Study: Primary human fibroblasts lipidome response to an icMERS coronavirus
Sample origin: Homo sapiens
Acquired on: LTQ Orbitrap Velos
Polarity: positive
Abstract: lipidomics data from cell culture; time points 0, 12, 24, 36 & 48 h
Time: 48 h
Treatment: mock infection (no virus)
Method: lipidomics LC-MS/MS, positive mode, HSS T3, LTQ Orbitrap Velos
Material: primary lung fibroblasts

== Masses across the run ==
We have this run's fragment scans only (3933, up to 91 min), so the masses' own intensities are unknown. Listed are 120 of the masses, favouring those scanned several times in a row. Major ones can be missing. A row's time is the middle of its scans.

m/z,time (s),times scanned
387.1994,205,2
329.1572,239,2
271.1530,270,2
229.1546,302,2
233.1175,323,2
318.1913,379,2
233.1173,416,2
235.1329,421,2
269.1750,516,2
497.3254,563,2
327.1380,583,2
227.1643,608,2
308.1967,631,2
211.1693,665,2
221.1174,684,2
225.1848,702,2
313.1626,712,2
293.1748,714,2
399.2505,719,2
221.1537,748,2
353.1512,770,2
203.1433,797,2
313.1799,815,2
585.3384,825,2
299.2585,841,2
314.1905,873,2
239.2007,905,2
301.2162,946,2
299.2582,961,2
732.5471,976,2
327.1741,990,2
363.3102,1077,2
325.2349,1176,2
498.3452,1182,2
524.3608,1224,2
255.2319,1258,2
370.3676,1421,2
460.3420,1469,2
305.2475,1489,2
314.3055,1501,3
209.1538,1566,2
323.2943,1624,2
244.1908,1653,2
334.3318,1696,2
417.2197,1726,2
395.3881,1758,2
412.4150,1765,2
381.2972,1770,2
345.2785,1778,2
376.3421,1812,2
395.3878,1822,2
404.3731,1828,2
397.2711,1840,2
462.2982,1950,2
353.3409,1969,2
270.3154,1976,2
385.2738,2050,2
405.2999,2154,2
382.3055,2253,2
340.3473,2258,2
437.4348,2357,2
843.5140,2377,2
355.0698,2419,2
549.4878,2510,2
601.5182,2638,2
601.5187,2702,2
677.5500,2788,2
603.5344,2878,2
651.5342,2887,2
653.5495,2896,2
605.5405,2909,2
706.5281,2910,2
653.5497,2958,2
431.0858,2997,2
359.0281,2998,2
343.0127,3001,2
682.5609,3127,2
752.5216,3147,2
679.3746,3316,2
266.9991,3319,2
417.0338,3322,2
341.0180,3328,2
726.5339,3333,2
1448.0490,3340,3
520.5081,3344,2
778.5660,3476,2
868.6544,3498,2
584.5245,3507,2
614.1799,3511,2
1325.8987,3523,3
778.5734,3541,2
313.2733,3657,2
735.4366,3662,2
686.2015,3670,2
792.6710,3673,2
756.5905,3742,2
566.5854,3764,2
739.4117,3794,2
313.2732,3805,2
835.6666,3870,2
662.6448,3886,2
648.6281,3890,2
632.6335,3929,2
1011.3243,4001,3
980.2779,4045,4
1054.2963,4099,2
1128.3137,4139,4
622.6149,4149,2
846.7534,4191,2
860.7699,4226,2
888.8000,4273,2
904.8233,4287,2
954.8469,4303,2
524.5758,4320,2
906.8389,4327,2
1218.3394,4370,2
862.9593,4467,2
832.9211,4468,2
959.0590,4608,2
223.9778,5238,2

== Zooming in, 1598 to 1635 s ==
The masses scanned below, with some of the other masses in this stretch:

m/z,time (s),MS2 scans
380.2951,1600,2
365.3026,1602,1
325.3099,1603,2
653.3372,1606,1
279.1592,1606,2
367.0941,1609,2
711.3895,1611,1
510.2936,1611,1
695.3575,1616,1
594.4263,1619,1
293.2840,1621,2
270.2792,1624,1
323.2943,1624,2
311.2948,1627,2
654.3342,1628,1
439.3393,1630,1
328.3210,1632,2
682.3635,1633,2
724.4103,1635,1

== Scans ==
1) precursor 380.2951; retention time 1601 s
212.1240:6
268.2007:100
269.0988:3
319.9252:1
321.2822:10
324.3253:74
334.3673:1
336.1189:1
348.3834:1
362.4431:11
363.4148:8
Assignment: Ion formula C26H38NO+; adduct and structure open. A better scan would help confirm this. Much of the strong signal is not assigned to this ion.

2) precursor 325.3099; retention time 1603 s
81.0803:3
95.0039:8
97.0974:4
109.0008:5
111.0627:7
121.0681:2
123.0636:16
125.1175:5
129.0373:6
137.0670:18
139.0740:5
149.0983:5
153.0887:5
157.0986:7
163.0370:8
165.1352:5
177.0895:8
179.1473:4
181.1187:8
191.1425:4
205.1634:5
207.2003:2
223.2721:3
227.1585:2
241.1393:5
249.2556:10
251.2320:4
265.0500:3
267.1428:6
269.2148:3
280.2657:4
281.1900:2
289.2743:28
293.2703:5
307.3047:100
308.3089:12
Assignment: Tentative composition C21H41O2+. Much of the strong signal is not assigned to this ion.

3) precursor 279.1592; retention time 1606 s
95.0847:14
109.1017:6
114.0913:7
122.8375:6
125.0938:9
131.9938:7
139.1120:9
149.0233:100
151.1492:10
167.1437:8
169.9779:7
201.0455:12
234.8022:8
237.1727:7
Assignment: C16H23O4+; most likely C16H22O4 as [M+H]+. No structure assigned. Estimated probability 0.86. Likely class: Benzene and substituted derivatives.
Chance of each structure for C16H22O4 [M+H]+:
  Dibutyl phthalate, CCCCOC(=O)c1ccccc1C(=O)OCCCC, p=0.13
  Diisobutyl phthalate, CC(C)COC(=O)c1ccccc1C(=O)OCC(C)C, p=0.03
  Octyl hydrogen phthalate, CCCCCCCCOC(=O)c1ccccc1C(=O)O, p=0.03
  none of these, p=0.81
Peaks:
  167.1437: C11H19O+
  149.0233: C8H5O3+
  139.1120: C9H15O+
  109.1017: C8H13+
  95.0847: C7H11+

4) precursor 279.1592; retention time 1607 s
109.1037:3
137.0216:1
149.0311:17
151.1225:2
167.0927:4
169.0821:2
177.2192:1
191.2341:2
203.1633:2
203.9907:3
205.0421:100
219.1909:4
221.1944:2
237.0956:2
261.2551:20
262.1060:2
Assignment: Ion formula C16H23O4+; adduct and structure open. A better scan would help confirm this. Much of the strong signal is not assigned to this ion.

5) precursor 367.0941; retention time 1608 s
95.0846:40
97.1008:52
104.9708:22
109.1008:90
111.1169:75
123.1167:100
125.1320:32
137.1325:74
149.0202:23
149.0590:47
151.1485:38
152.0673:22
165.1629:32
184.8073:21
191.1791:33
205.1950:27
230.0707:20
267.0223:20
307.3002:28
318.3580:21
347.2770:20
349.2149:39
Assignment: By mass alone: 151.1485 C11H19+, 137.1325 C10H17+, 125.1320 C9H17+, 123.1167 C9H15+, 111.1169 C8H15+, 109.1008 C8H13+, 97.1008 C7H13+. Candidate ion formulas, none certain: C17H20O7P+, score 0.21.

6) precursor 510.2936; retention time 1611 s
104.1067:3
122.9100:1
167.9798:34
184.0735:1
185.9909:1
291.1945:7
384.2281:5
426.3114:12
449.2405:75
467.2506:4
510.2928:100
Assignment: Candidate ion formulas, none certain: C27H41N3NaO5+, score 0.11.

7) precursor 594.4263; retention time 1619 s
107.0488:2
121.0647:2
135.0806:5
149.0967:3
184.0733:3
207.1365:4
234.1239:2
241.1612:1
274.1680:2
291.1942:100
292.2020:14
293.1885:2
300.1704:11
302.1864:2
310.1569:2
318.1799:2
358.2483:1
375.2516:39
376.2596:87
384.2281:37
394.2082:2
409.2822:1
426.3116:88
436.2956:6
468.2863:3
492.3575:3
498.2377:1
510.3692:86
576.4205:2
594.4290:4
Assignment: By mass alone: 135.0806 C9H11O+. Candidate ion formulas, none certain: C36H56N3O4+, score 0.24.

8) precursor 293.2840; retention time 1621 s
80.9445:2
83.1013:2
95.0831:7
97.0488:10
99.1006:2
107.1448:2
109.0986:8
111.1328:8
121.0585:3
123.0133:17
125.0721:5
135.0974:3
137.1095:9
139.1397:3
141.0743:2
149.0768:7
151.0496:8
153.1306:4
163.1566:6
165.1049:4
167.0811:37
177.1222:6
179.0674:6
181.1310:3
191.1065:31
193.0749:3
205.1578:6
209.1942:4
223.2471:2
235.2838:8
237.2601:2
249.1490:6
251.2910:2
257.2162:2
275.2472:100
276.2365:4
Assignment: Ion formula C20H37O+; adduct and structure open. A better scan would help confirm this. Much of the strong signal is not assigned to this ion.

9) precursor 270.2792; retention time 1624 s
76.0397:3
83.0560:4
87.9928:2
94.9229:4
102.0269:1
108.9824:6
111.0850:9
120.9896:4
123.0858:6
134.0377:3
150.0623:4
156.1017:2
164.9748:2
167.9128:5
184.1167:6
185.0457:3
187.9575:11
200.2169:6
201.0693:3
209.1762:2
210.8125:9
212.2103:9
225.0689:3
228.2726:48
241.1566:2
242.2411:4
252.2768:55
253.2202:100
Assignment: Tentative composition C17H36NO+. Much of the strong signal is not assigned to this ion.

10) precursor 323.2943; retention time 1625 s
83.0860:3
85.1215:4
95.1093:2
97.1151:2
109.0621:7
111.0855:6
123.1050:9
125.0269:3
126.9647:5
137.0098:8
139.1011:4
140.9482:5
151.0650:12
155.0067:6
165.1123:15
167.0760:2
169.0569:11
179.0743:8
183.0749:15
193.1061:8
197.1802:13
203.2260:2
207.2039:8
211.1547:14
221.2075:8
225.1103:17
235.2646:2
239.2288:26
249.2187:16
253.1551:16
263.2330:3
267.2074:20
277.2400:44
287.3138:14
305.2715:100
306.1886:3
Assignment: Ion formula C21H39O2+; adduct and structure open. A better scan would help confirm this. Much of the strong signal is not assigned to this ion.

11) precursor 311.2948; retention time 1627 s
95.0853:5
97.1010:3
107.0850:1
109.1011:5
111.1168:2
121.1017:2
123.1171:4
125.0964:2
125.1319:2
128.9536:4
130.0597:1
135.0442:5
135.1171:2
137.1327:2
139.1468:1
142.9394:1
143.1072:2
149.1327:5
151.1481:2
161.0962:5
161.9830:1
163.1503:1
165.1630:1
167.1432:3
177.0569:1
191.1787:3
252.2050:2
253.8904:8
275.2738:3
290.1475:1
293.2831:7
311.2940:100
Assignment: C20H39O2+; most likely C20H38O2 as [M+H]+. No structure assigned. Estimated probability 0.74.
Peaks:
  311.2940: C20H39O2+ (precursor)
  293.2831: C20H37O+
  275.2738: C20H35+
  167.1432: C11H19O+
  165.1630: C12H21+
  151.1481: C11H19+
  149.1327: C11H17+
  143.1072: C8H15O2+
  137.1327: C10H17+
  135.1171: C10H15+
  125.1319: C9H17+
  125.0964: C8H13O+
  123.1171: C9H15+
  121.1017: C9H13+
  111.1168: C8H15+
  109.1011: C8H13+
  107.0850: C8H11+
  97.1010: C7H13+
  95.0853: C7H11+

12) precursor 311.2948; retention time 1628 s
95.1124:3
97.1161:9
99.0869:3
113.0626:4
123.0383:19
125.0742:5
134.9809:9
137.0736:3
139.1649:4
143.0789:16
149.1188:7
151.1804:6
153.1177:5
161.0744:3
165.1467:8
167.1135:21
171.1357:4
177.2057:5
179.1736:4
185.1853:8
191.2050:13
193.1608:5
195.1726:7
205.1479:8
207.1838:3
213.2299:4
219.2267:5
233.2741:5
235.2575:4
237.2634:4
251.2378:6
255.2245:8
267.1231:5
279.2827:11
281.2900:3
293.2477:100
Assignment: Tentative composition C20H39O2+. A better scan would help confirm this. Much of the strong signal is not assigned to this ion.

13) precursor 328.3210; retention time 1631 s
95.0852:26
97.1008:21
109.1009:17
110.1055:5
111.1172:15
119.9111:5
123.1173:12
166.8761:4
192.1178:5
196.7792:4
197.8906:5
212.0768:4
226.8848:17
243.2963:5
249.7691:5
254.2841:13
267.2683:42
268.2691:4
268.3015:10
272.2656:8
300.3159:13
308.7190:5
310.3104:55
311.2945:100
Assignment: Likely NAE 18:0, CCCCCCCCCCCCCCCCCC(=O)NCCO or a close isomer (C20H41NO2, [M+H]+). Estimated probability 0.71.
Chance of each structure for C20H41NO2 [M+H]+:
  NAE 18:0, CCCCCCCCCCCCCCCCCC(=O)NCCO, p=0.30
  none of these, p=0.70
Peaks:
  311.2945: C20H39O2+
  310.3104: C20H40NO+
  267.2683: C18H35O+
  254.2841: C17H36N+
  123.1173: C9H15+
  111.1172: C8H15+
  109.1009: C8H13+
  97.1008: C7H13+
  95.0852: C7H11+

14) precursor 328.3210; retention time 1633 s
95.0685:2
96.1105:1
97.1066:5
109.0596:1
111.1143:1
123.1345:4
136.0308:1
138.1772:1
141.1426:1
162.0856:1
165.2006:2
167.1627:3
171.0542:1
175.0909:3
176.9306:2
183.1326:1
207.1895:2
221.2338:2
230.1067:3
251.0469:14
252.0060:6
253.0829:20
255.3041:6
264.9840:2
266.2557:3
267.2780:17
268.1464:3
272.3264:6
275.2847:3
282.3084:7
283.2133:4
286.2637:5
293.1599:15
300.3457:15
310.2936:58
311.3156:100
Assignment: Tentative composition C20H42NO2+. Much of the strong signal is not assigned to this ion.

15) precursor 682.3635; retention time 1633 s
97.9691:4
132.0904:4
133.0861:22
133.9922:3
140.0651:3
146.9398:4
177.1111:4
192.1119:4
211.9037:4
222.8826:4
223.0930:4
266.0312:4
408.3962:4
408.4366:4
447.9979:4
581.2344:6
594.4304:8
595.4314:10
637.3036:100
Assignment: Neutral losses: C2H7N to 637.3036. By mass alone: 133.0861 C6H13O3+.

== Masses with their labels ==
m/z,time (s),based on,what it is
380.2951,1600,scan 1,probably C26H38NO+ (the spectrum may be mixed)
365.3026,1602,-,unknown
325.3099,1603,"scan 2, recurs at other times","tentatively C21H41O2+ (the spectrum may be mixed) (perhaps background, or a peak's tail)"
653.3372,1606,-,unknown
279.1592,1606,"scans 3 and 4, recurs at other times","probably C16H22O4 [M+H]+ (perhaps background, or a peak's tail)"
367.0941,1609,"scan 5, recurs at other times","unknown (perhaps background, or a peak's tail)"
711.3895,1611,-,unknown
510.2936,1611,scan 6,unknown
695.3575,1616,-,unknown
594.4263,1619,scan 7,unknown
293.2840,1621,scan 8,probably C20H37O+ (the spectrum may be mixed)
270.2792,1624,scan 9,tentatively C17H36NO+ (the spectrum may be mixed)
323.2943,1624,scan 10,probably C21H39O2+ (the spectrum may be mixed)
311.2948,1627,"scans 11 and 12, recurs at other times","probably C20H38O2 [M+H]+ (perhaps background, or a peak's tail)"
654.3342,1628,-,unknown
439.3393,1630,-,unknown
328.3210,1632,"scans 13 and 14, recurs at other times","likely NAE 18:0 or an isomer, C20H41NO2 [M+H]+ (perhaps background, or a peak's tail)"
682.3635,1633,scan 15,unknown
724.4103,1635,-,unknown